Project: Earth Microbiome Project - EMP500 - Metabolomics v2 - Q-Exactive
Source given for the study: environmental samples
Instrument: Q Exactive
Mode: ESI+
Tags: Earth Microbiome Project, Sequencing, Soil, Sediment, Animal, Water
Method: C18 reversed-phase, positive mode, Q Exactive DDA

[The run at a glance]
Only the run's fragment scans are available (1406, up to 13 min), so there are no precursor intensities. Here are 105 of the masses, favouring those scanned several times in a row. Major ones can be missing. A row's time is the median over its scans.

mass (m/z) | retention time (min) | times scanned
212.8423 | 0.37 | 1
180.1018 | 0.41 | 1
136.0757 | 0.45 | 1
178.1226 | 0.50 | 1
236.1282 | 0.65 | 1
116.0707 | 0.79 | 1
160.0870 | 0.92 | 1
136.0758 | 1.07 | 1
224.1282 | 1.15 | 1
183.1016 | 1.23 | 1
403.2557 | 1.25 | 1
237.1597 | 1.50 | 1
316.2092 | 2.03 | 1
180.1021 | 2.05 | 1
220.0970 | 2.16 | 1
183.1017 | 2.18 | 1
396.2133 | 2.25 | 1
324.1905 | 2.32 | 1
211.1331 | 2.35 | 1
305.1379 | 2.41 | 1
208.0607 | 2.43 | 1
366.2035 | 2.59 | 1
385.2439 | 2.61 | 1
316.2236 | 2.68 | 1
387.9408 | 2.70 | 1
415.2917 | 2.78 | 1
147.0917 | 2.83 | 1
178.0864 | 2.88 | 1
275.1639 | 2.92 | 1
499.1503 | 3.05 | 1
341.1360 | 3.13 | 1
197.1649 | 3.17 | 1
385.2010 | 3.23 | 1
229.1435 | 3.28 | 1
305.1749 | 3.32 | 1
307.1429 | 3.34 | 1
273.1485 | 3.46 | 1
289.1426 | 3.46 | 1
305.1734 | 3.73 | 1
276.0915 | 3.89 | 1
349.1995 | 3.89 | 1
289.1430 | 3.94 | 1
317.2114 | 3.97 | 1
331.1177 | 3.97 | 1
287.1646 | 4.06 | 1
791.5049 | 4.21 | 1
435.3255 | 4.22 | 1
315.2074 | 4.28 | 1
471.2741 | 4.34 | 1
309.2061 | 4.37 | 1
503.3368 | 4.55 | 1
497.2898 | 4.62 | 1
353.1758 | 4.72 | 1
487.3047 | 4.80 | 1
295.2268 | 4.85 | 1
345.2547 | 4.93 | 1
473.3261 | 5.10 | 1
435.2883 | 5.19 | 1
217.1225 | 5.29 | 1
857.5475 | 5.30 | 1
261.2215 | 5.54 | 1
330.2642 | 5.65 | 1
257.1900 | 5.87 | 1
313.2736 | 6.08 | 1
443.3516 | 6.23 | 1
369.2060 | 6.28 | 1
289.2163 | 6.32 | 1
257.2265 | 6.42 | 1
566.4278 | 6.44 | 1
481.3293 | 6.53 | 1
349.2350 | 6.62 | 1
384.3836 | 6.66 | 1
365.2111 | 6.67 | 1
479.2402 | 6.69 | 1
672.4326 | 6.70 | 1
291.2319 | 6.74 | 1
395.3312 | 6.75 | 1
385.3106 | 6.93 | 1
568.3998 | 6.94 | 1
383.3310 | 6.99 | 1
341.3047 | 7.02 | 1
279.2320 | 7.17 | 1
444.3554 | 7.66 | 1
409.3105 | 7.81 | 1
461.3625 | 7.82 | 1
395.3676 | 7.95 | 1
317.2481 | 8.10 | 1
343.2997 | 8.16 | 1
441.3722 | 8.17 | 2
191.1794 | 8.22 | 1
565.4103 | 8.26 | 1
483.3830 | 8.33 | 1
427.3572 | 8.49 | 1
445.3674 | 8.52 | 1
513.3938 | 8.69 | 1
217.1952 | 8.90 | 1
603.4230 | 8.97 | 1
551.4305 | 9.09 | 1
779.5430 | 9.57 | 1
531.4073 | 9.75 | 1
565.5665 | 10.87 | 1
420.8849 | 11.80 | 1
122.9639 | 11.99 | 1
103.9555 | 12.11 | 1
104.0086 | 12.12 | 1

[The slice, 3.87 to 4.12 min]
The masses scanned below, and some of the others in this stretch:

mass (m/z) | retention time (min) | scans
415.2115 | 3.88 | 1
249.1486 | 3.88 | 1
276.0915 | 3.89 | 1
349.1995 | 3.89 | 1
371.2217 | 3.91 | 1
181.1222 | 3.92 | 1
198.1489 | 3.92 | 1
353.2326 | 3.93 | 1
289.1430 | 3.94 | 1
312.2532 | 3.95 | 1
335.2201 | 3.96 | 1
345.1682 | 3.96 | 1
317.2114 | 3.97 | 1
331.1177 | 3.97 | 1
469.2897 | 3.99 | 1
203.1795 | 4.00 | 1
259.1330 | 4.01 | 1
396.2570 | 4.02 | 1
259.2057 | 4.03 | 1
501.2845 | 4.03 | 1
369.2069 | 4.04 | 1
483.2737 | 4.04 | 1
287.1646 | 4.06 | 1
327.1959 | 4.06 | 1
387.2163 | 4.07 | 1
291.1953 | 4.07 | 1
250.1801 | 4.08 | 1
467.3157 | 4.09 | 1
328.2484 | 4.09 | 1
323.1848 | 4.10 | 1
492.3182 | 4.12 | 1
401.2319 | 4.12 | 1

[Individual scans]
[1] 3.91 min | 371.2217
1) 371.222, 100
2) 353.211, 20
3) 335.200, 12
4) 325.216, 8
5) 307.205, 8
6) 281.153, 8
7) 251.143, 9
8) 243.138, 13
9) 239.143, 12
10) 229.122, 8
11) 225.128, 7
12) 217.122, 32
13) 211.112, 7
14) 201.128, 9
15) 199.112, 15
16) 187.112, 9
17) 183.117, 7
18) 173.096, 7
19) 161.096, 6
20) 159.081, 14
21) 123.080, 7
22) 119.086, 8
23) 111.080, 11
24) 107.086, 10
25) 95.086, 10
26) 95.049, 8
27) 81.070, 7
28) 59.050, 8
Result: Composition C23H31O4+; not identified further.
Peaks: m/z 371.222 precursor; m/z 353.211 C23H29O3+ (loss of H2O); m/z 335.200 C23H27O2+ (loss of 2 H2O); m/z 325.216 C22H29O2+ (loss of CH2O2); m/z 307.205 C22H27O+ (loss of CH2O2 + H2O); m/z 281.153 C19H21O2+ (loss of C4H10O2); m/z 251.143 C18H19O+ (loss of C5H12O3); m/z 243.138 C16H19O2+ (loss of C7H12O2); m/z 239.143 C17H19O+ (loss of C6H12O3); m/z 229.122 C15H17O2+ (loss of C8H14O2); m/z 225.128 C16H17O+ (loss of C7H14O3); m/z 217.122 C14H17O2+ (loss of C9H14O2); m/z 211.112 C15H15O+ (loss of C8H16O3); m/z 201.128 C14H17O+ (loss of C9H14O3); m/z 199.112 C14H15O+ (loss of C9H16O3); m/z 187.112 C13H15O+ (loss of C10H16O3); m/z 183.117 C14H15+ (loss of C9H16O4); m/z 173.096 C12H13O+ (loss of C11H18O3); m/z 161.096 C11H13O+; m/z 159.081 C11H11O+; m/z 123.080 C8H11O+; m/z 119.086 C9H11+; m/z 111.080 C7H11O+; m/z 107.086 C8H11+; m/z 95.086 C7H11+; m/z 95.049 C6H7O+; m/z 81.070 C6H9+; m/z 59.050 C3H7O+

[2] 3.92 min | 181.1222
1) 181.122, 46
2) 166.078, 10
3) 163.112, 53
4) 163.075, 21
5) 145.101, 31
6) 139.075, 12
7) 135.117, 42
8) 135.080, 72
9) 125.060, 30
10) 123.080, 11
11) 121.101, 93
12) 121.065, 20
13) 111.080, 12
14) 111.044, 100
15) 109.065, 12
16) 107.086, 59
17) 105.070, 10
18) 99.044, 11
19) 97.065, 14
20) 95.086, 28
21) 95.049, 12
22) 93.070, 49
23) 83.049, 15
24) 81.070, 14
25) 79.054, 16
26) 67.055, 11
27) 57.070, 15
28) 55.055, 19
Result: Composition C11H17O2+; not identified further.
Peaks: m/z 181.122 precursor; m/z 163.112 C11H15O+ (loss of H2O); m/z 139.075 C8H11O2+ (loss of C3H6); m/z 135.080 C9H11O+ (loss of C2H6O); m/z 125.060 C7H9O2+ (loss of C4H8); m/z 123.080 C8H11O+ (loss of C3H6O); m/z 121.065 C8H9O+ (loss of C3H8O); m/z 111.080 C7H11O+ (loss of C4H6O); m/z 111.044 C6H7O2+ (loss of C5H10); m/z 109.065 C7H9O+ (loss of C4H8O); m/z 107.086 C8H11+ (loss of C3H6O2); m/z 105.070 C8H9+ (loss of C3H8O2); m/z 99.044 C5H7O2+ (loss of C6H10); m/z 97.065 C6H9O+ (loss of C5H8O); m/z 95.086 C7H11+ (loss of C4H6O2); m/z 95.049 C6H7O+ (loss of C5H10O); m/z 93.070 C7H9+ (loss of C4H8O2); m/z 83.049 C5H7O+ (loss of C6H10O); m/z 81.070 C6H9+ (loss of C5H8O2); m/z 79.054 C6H7+ (loss of C5H10O2); m/z 67.055 C5H7+ (loss of C6H10O2); m/z 57.070 C4H9+ (loss of C7H8O2); m/z 55.055 C4H7+ (loss of C7H10O2)

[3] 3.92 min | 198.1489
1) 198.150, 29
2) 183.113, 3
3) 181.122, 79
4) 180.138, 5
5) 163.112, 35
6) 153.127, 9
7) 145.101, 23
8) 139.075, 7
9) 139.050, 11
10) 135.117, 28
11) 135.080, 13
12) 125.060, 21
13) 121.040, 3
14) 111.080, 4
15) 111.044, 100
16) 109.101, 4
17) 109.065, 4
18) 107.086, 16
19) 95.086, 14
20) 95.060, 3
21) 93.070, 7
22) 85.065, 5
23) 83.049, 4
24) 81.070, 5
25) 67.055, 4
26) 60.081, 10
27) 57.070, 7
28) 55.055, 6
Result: Composition C11H20NO2+; not identified further.
Peaks: m/z 198.150 precursor; m/z 181.122 C11H17O2+ (loss of NH3); m/z 180.138 C11H18NO+ (loss of H2O); m/z 163.112 C11H15O+ (loss of H2O + NH3); m/z 153.127 C10H17O+ (loss of CH3NO); m/z 139.075 C8H11O2+ (loss of C3H9N); m/z 135.080 C9H11O+; m/z 125.060 C7H9O2+ (loss of C4H11N); m/z 111.080 C7H11O+ (loss of C4H9NO); m/z 111.044 C6H7O2+ (loss of C5H13N); m/z 109.101 C8H13+ (loss of C3H7NO2); m/z 107.086 C8H11+ (loss of C3H9NO2); m/z 95.086 C7H11+ (loss of C4H9NO2); m/z 93.070 C7H9+ (loss of C4H11NO2); m/z 85.065 C5H9O+ (loss of C6H11NO); m/z 83.049 C5H7O+ (loss of C6H13NO); m/z 81.070 C6H9+ (loss of C5H11NO2); m/z 60.081 C3H10N+ (loss of C8H10O2); m/z 57.070 C4H9+ (loss of C7H11NO2); m/z 55.055 C4H7+ (loss of C7H13NO2)

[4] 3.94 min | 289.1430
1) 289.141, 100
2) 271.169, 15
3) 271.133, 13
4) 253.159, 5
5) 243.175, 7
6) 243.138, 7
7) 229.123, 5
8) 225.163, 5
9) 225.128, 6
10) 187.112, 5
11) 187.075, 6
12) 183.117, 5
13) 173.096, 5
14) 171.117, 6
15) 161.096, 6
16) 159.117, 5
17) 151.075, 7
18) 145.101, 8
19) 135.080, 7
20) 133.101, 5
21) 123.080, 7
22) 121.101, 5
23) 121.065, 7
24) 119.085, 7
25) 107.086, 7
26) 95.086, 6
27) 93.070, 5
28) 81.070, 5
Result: Losses from the precursor: H2O to 271.133, CH2O2 to 243.138, C2H4O2 to 229.123, CH2O2 + H2O to 225.128. Small ions: 171.117 C13H15+, 151.075 C9H11O2+, 135.080 C9H11O+, 123.080 C8H11O+, 121.065 C8H9O+, 119.085 C9H11+, 107.086 C8H11+, 95.086 C7H11+, 93.070 C7H9+, 81.070 C6H9+. No formula scored well. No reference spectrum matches.

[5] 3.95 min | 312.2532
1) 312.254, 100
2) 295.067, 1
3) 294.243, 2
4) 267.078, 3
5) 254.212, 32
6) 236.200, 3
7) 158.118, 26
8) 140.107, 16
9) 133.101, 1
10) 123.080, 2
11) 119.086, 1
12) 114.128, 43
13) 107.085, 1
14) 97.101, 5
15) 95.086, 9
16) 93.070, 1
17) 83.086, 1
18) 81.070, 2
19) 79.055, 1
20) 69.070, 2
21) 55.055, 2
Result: Composition C18H34NO3+; not identified further.
Peaks: m/z 312.254 precursor; m/z 294.243 C18H32NO2+ (loss of H2O); m/z 254.212 C15H28NO2+ (loss of C3H6O); m/z 158.118 C8H16NO2+ (loss of C10H18O); m/z 140.107 C8H14NO+ (loss of C10H20O2); m/z 123.080 C8H11O+ (loss of C10H23NO2); m/z 114.128 C7H16N+ (loss of C11H18O3); m/z 97.101 C7H13+; m/z 95.086 C7H11+; m/z 81.070 C6H9+; m/z 69.070 C5H9+; m/z 55.055 C4H7+

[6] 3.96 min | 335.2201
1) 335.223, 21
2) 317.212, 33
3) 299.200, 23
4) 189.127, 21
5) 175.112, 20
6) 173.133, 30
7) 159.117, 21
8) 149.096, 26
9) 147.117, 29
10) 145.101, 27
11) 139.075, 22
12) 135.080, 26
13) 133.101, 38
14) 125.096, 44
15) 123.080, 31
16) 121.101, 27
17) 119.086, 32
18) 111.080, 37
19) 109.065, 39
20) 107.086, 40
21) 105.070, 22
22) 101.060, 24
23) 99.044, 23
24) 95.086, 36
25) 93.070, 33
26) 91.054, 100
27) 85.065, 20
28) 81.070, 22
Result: Ion formula probably C18H32NaO4+. A better scan would help confirm this.
Peaks: m/z 335.223 precursor; m/z 175.112 C12H15O+; m/z 149.096 C10H13O+; m/z 139.075 C8H11O2+ (loss of C10H21NaO2); m/z 135.080 C9H11O+; m/z 125.096 C8H13O+; m/z 123.080 C8H11O+; m/z 119.086 C9H11+; m/z 111.080 C7H11O+; m/z 109.065 C7H9O+; m/z 107.086 C8H11+; m/z 105.070 C8H9+; m/z 101.060 C5H9O2+; m/z 99.044 C5H7O2+; m/z 95.086 C7H11+; m/z 93.070 C7H9+; m/z 91.054 C7H7+; m/z 85.065 C5H9O+; m/z 81.070 C6H9+

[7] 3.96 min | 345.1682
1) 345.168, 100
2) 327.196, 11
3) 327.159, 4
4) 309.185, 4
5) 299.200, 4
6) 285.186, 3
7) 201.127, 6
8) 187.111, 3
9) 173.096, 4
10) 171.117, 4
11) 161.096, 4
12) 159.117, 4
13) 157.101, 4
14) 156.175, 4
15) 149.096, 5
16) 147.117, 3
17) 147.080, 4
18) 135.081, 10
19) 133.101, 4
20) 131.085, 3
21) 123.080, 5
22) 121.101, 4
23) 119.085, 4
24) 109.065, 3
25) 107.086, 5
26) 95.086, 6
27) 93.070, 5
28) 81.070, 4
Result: Ion formula probably C18H26NaO5+. This ion alone may not settle the call.
Peaks: m/z 345.168 precursor; m/z 201.127 C14H17O+ (loss of C4H9NaO4); m/z 187.111 C13H15O+ (loss of C5H11NaO4); m/z 173.096 C12H13O+ (loss of C6H13NaO4); m/z 171.117 C13H15+ (loss of C5H11NaO5); m/z 161.096 C11H13O+ (loss of C7H13NaO4); m/z 157.101 C12H13+ (loss of C6H13NaO5); m/z 149.096 C10H13O+ (loss of C8H13NaO4); m/z 147.080 C10H11O+ (loss of C8H15NaO4); m/z 135.081 C9H11O+; m/z 131.085 C10H11+; m/z 123.080 C8H11O+; m/z 119.085 C9H11+; m/z 109.065 C7H9O+; m/z 107.086 C8H11+; m/z 95.086 C7H11+; m/z 93.070 C7H9+; m/z 81.070 C6H9+

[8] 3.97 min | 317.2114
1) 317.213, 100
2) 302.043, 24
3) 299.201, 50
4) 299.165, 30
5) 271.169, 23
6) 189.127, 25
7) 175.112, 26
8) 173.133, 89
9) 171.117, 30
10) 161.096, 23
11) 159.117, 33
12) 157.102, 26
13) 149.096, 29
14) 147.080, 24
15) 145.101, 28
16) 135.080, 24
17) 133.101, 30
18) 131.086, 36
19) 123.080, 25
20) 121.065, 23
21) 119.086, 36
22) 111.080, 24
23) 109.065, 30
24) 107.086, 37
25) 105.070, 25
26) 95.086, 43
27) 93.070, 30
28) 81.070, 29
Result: Composition C20H29O3+; not identified further.
Peaks: m/z 317.213 precursor; m/z 299.201 C20H27O2+ (loss of H2O); m/z 271.169 C18H23O2+ (loss of C2H6O); m/z 189.127 C13H17O+ (loss of C7H12O2); m/z 175.112 C12H15O+ (loss of C8H14O2); m/z 171.117 C13H15+ (loss of C7H14O3); m/z 161.096 C11H13O+ (loss of C9H16O2); m/z 157.102 C12H13+ (loss of C8H16O3); m/z 149.096 C10H13O+ (loss of C10H16O2); m/z 147.080 C10H11O+ (loss of C10H18O2); m/z 135.080 C9H11O+ (loss of C11H18O2); m/z 131.086 C10H11+ (loss of C10H18O3); m/z 123.080 C8H11O+ (loss of C12H18O2); m/z 121.065 C8H9O+ (loss of C12H20O2); m/z 119.086 C9H11+ (loss of C11H18O3); m/z 111.080 C7H11O+; m/z 109.065 C7H9O+; m/z 107.086 C8H11+; m/z 105.070 C8H9+; m/z 95.086 C7H11+; m/z 93.070 C7H9+; m/z 81.070 C6H9+

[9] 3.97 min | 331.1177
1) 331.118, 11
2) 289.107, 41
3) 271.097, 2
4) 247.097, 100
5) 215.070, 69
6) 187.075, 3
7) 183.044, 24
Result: Tentatively Diapocynin, COc1cc(C(C)=O)cc(-c2cc(C(C)=O)cc(OC)c2O)c1O (C18H18O6, [M+H]+).
Peaks: m/z 331.118 precursor; m/z 289.107 C16H17O5+ (loss of C2H2O); m/z 247.097 C14H15O4+ (loss of C4H4O2); m/z 215.070 C13H11O3+ (loss of C5H8O3); m/z 183.044 C12H7O2+ (loss of C6H12O4)
Chance of each structure for C18H18O6 [M+H]+: 55% Diapocynin, COc1cc(C(C)=O)cc(-c2cc(C(C)=O)cc(OC)c2O)c1O; 17% [4-(4-acetyloxy-3-methoxyphenyl)-2-methoxyphenyl] acetate, COc1cc(-c2ccc(OC(C)=O)c(OC)c2)ccc1OC(C)=O; 28% none of these

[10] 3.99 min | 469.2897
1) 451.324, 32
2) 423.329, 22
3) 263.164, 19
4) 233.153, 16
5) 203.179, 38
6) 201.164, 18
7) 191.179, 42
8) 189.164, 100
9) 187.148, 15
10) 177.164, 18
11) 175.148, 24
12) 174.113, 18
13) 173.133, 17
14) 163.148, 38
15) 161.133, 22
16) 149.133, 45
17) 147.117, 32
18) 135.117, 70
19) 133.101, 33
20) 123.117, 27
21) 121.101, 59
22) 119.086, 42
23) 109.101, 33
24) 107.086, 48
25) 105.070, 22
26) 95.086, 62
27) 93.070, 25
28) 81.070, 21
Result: Small ions: 174.113 C8H16NO3+, 163.148 C12H19+, 149.133 C11H17+, 119.086 C9H11+, 109.101 C8H13+, 107.086 C8H11+, 105.070 C8H9+, 95.086 C7H11+, 93.070 C7H9+, 81.070 C6H9+. Ranked ion formulas (unconfirmed): C36H37+ 0.34. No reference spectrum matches.

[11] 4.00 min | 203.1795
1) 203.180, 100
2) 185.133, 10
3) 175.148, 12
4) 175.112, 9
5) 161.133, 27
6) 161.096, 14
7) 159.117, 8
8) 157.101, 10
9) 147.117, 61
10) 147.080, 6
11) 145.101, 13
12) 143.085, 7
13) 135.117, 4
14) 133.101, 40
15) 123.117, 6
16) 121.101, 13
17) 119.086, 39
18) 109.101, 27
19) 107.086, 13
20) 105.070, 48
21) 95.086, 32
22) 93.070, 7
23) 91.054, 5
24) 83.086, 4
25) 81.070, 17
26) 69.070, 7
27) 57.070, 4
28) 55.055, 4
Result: Composition C15H23+; not identified further.
Peaks: m/z 203.180 precursor; m/z 175.148 C13H19+ (loss of C2H4); m/z 119.086 C9H11+ (loss of C6H12); m/z 109.101 C8H13+ (loss of C7H10); m/z 107.086 C8H11+ (loss of C7H12); m/z 105.070 C8H9+ (loss of C7H14); m/z 95.086 C7H11+ (loss of C8H12); m/z 93.070 C7H9+ (loss of C8H14); m/z 91.054 C7H7+ (loss of C8H16); m/z 83.086 C6H11+ (loss of C9H12); m/z 81.070 C6H9+ (loss of C9H14); m/z 69.070 C5H9+ (loss of C10H14); m/z 57.070 C4H9+ (loss of C11H14); m/z 55.055 C4H7+ (loss of C11H16)

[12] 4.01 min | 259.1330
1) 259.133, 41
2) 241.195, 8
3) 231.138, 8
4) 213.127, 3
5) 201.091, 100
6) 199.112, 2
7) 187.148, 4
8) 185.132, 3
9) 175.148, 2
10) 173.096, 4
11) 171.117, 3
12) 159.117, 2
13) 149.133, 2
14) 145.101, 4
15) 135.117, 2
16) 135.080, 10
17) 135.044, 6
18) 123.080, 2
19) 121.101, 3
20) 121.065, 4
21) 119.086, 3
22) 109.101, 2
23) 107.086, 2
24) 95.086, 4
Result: Composition C16H19O3+; not identified further.
Peaks: m/z 259.133 precursor; m/z 231.138 C15H19O2+ (loss of CO); m/z 201.091 C13H13O2+ (loss of C3H6O); m/z 135.080 C9H11O+ (loss of C7H8O2); m/z 135.044 C8H7O2+ (loss of C8H12O); m/z 95.086 C7H11+ (loss of C9H8O3)

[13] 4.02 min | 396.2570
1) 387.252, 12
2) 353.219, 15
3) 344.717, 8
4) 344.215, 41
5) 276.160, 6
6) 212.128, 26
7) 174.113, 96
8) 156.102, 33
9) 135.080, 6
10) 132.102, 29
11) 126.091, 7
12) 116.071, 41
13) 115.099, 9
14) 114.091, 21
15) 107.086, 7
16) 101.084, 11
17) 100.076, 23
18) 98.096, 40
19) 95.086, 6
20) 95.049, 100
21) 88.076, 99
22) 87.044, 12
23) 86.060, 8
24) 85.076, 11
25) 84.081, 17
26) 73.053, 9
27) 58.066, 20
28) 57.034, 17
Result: Ranked ion formulas (unconfirmed): C22H38NO3S+ 0.85. If right, neutral C22H37NO3S, [M+H]+. If C22H38NO3S+: peaks explained: 276.160 C16H22NO3+, 212.128 C11H18NO3+, 174.113 C8H16NO3+, 156.102 C8H14NO2+, 135.080 C9H11O+, 132.102 C6H14NO2+, 126.091 C7H12NO+, 116.071 C5H10NO2+, 114.091 C6H12NO+, 107.086 C8H11+, 100.076 C5H10NO+, 98.096 C6H12N+, 95.086 C7H11+, 95.049 C6H7O+, 88.076 C4H10NO+, 87.044 C4H7O2+, 86.060 C4H8NO+, 84.081 C5H10N+, 58.066 C3H8N+, 57.034 C3H5O+. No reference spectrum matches.

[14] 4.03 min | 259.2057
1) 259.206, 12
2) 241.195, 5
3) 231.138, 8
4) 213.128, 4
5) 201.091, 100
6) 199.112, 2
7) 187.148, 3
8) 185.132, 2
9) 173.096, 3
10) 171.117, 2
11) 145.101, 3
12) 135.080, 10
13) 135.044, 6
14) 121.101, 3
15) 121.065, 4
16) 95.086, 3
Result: Ion formula probably C18H27O+. Much of the strong signal is not assigned to this ion.

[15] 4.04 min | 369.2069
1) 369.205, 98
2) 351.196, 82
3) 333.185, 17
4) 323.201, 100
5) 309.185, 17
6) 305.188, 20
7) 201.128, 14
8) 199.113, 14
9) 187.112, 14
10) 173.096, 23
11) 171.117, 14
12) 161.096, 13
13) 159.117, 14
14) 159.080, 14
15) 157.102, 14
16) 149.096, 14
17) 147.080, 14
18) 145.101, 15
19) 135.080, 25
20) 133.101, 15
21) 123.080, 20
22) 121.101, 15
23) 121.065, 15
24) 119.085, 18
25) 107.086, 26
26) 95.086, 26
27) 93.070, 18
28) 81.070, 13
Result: Ion formula probably C23H29O4+.
Peaks: m/z 369.205 precursor; m/z 351.196 C23H27O3+ (loss of H2O); m/z 333.185 C23H25O2+ (loss of 2 H2O); m/z 323.201 C22H27O2+ (loss of CH2O2); m/z 309.185 C21H25O2+ (loss of C2H4O2); m/z 201.128 C14H17O+ (loss of C9H12O3); m/z 199.113 C14H15O+ (loss of C9H14O3); m/z 187.112 C13H15O+ (loss of C10H14O3); m/z 173.096 C12H13O+ (loss of C11H16O3); m/z 171.117 C13H15+ (loss of C10H14O4); m/z 161.096 C11H13O+; m/z 159.080 C11H11O+; m/z 157.102 C12H13+; m/z 149.096 C10H13O+; m/z 147.080 C10H11O+; m/z 135.080 C9H11O+; m/z 123.080 C8H11O+; m/z 121.065 C8H9O+; m/z 119.085 C9H11+; m/z 107.086 C8H11+; m/z 95.086 C7H11+; m/z 93.070 C7H9+; m/z 81.070 C6H9+

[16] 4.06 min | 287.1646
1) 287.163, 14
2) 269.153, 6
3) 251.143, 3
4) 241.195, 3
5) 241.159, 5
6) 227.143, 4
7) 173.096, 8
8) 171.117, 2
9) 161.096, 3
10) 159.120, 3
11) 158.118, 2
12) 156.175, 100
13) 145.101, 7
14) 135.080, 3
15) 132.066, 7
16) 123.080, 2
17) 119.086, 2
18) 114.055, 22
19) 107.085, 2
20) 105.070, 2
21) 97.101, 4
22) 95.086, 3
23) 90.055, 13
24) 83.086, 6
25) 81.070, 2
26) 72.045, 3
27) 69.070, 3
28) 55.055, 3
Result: Ion formula probably C18H23O3+. Much of the strong signal is not assigned to this ion.

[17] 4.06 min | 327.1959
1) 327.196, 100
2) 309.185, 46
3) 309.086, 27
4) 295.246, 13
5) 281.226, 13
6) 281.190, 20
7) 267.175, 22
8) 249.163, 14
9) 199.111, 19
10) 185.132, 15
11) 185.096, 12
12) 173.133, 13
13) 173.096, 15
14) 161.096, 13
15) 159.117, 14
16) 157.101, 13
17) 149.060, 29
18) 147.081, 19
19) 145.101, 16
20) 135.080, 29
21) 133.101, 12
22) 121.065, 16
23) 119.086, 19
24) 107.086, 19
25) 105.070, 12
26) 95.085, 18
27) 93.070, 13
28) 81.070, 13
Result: Composition C21H27O3+; not identified further.
Peaks: m/z 327.196 precursor; m/z 309.185 C21H25O2+ (loss of H2O); m/z 281.190 C20H25O+ (loss of CH2O2); m/z 267.175 C19H23O+ (loss of C2H4O2); m/z 249.163 C19H21+ (loss of C2H6O3); m/z 199.111 C14H15O+ (loss of C7H12O2); m/z 185.132 C14H17+ (loss of C7H10O3); m/z 185.096 C13H13O+ (loss of C8H14O2); m/z 173.096 C12H13O+ (loss of C9H14O2); m/z 161.096 C11H13O+ (loss of C10H14O2); m/z 157.101 C12H13+ (loss of C9H14O3); m/z 149.060 C9H9O2+ (loss of C12H18O); m/z 147.081 C10H11O+ (loss of C11H16O2); m/z 135.080 C9H11O+ (loss of C12H16O2); m/z 121.065 C8H9O+; m/z 119.086 C9H11+; m/z 107.086 C8H11+; m/z 105.070 C8H9+; m/z 95.085 C7H11+; m/z 93.070 C7H9+; m/z 81.070 C6H9+

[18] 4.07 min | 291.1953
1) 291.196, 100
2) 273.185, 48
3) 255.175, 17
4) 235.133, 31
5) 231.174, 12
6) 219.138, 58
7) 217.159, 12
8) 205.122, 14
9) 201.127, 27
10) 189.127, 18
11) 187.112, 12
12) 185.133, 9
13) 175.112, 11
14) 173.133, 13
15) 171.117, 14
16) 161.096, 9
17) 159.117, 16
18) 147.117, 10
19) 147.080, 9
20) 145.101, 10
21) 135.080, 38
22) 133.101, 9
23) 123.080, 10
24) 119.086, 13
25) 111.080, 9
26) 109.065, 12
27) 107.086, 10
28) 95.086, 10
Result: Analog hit: Zerumbone epoxide | CC1=CCCC2(C)OC2CC(C)(C)C=CC1=O | [M+H]+ | delta +56.0262 | +C3H4O. (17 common, 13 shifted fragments) Ion C18H27O3+, neutral C18H26O3. The link is tentative.
Peaks: m/z 291.196 precursor; m/z 273.185 C18H25O2+ (loss of H2O); m/z 255.175 C18H23O+ (loss of 2 H2O); m/z 235.133 C14H19O3+ (loss of C4H8); m/z 231.174 C16H23O+ (loss of C2H4O2); m/z 219.138 C14H19O2+ (loss of C4H8O); m/z 217.159 C15H21O+ (loss of C3H6O2); m/z 205.122 C13H17O2+ (loss of C5H10O); m/z 201.127 C14H17O+ (loss of C4H10O2); m/z 189.127 C13H17O+ (loss of C5H10O2); m/z 187.112 C13H15O+ (loss of C5H12O2); m/z 175.112 C12H15O+ (loss of C6H12O2); m/z 171.117 C13H15+ (loss of C5H12O3); m/z 161.096 C11H13O+ (loss of C7H14O2); m/z 147.080 C10H11O+ (loss of C8H16O2); m/z 135.080 C9H11O+ (loss of C9H16O2); m/z 123.080 C8H11O+ (loss of C10H16O2); m/z 119.086 C9H11+ (loss of C9H16O3); m/z 109.065 C7H9O+ (loss of C11H18O2); m/z 107.086 C8H11+ (loss of C10H16O3); m/z 95.086 C7H11+ (loss of C11H16O3)

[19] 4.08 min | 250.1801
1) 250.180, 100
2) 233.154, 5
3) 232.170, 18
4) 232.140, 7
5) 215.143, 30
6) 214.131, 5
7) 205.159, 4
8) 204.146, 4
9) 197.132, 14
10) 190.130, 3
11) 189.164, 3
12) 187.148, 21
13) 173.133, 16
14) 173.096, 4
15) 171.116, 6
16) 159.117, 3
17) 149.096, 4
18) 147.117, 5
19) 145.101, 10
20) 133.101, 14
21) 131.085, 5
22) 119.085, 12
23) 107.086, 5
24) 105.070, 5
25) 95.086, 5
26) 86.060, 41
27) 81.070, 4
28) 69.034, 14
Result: Composition C15H24NO2+; not identified further.
Peaks: m/z 250.180 precursor; m/z 233.154 C15H21O2+ (loss of NH3); m/z 232.170 C15H22NO+ (loss of H2O); m/z 215.143 C15H19O+ (loss of H2O + NH3); m/z 205.159 C14H21O+ (loss of CH3NO); m/z 197.132 C15H17+ (loss of 2 H2O + NH3); m/z 189.164 C14H21+ (loss of CH3NO2); m/z 187.148 C14H19+ (loss of CH5NO2); m/z 173.096 C12H13O+; m/z 171.116 C13H15+; m/z 149.096 C10H13O+ (loss of C5H11NO); m/z 131.085 C10H11+ (loss of C5H13NO2); m/z 119.085 C9H11+ (loss of C6H13NO2); m/z 107.086 C8H11+ (loss of C7H13NO2); m/z 105.070 C8H9+ (loss of C7H15NO2); m/z 95.086 C7H11+ (loss of C8H13NO2); m/z 86.060 C4H8NO+ (loss of C11H16O); m/z 81.070 C6H9+ (loss of C9H15NO2); m/z 69.034 C4H5O+ (loss of C11H19NO)

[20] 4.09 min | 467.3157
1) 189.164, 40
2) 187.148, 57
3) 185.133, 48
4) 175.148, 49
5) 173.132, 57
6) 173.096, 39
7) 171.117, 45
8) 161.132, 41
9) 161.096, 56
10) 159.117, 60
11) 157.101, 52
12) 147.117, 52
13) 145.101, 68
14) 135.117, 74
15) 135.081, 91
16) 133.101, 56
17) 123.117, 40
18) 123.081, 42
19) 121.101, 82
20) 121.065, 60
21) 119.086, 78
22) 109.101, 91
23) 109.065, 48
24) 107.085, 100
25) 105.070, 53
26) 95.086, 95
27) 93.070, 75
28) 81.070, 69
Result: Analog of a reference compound (CC1(C(=O)O)CCC2(C)CCC3(C)C(=C2C1)CC(=O)C1C2(C)CCC(=O)C(C)(C)C2CCC13C); mass difference -2.0157, -H2. 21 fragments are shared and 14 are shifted. Ion C30H43O4+, neutral C30H42O4. Likely change: two fewer hydrogens (one more ring or double bond). The link is tentative.
Peaks: m/z 189.164 C14H21+; m/z 187.148 C14H19+; m/z 185.133 C14H17+; m/z 175.148 C13H19+; m/z 173.096 C12H13O+; m/z 171.117 C13H15+; m/z 161.096 C11H13O+; m/z 157.101 C12H13+; m/z 135.081 C9H11O+; m/z 123.081 C8H11O+; m/z 121.065 C8H9O+; m/z 119.086 C9H11+; m/z 109.101 C8H13+; m/z 109.065 C7H9O+; m/z 107.085 C8H11+; m/z 105.070 C8H9+; m/z 95.086 C7H11+; m/z 93.070 C7H9+; m/z 81.070 C6H9+

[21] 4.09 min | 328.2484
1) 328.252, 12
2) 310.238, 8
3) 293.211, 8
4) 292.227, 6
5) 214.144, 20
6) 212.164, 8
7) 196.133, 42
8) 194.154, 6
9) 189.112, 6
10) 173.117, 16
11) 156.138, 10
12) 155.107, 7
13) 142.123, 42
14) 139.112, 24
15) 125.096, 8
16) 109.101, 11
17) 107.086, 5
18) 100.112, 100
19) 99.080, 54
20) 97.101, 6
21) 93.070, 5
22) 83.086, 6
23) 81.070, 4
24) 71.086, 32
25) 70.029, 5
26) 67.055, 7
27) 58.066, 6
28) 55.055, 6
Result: Composition C18H34NO4+; not identified further.
Peaks: m/z 328.252 precursor; m/z 310.238 C18H32NO3+ (loss of H2O); m/z 293.211 C18H29O3+ (loss of H2O + NH3); m/z 292.227 C18H30NO2+ (loss of 2 H2O); m/z 214.144 C11H20NO3+ (loss of C7H14O); m/z 212.164 C12H22NO2+ (loss of C6H12O2); m/z 196.133 C11H18NO2+ (loss of C7H16O2); m/z 194.154 C12H20NO+ (loss of C6H14O3); m/z 189.112 C9H17O4+ (loss of C9H17N); m/z 156.138 C9H18NO+ (loss of C9H16O3); m/z 155.107 C9H15O2+ (loss of C9H19NO2); m/z 142.123 C8H16NO+ (loss of C10H18O3); m/z 139.112 C9H15O+ (loss of C9H19NO3); m/z 125.096 C8H13O+; m/z 109.101 C8H13+; m/z 107.086 C8H11+; m/z 100.112 C6H14N+; m/z 99.080 C6H11O+; m/z 97.101 C7H13+; m/z 93.070 C7H9+; m/z 83.086 C6H11+; m/z 81.070 C6H9+; m/z 71.086 C5H11+; m/z 70.029 C3H4NO+; m/z 67.055 C5H7+; m/z 58.066 C3H8N+; m/z 55.055 C4H7+

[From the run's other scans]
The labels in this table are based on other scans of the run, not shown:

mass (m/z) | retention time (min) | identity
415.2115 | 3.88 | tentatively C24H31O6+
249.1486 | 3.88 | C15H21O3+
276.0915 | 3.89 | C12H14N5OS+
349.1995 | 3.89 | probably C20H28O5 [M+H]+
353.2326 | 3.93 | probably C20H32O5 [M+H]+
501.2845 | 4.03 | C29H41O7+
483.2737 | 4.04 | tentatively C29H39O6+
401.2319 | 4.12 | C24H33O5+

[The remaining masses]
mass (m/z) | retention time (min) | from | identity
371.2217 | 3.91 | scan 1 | C23H31O4+
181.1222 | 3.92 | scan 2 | C11H17O2+
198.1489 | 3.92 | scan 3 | C11H20NO2+
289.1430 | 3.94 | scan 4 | unlabelled
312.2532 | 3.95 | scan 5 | C18H34NO3+
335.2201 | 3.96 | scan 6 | tentatively C18H32NaO4+
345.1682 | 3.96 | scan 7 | tentatively C18H26NaO5+
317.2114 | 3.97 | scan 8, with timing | probably [M+H-2H2O]+ of the molecule that gives 353.2326 (C20H32O5)
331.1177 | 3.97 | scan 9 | tentatively Diapocynin, C18H18O6 [M+H]+
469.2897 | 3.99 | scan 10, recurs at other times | unlabelled (perhaps background, or a peak's tail)
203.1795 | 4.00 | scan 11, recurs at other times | C15H23+ (perhaps background, or a peak's tail)
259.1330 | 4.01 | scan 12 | C16H19O3+
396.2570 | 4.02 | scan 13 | unlabelled
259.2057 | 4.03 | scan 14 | tentatively C18H27O+ (the spectrum may be mixed)
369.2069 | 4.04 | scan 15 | tentatively C23H29O4+
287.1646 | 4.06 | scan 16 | tentatively C18H23O3+ (the spectrum may be mixed)
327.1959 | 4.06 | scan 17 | C21H27O3+
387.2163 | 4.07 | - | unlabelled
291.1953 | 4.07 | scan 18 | probably C18H26O3 [M+H]+
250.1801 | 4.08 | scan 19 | C15H24NO2+
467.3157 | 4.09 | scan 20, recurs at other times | C30H43O4+ (perhaps background, or a peak's tail)
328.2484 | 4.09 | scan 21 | C18H34NO4+
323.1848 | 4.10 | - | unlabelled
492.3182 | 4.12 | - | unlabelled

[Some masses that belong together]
- At 3.93 min, 2 masses probably come from one molecule, C20H32O5: 353.2326 [M+H]+ and 317.2114 [M+H-2H2O]+.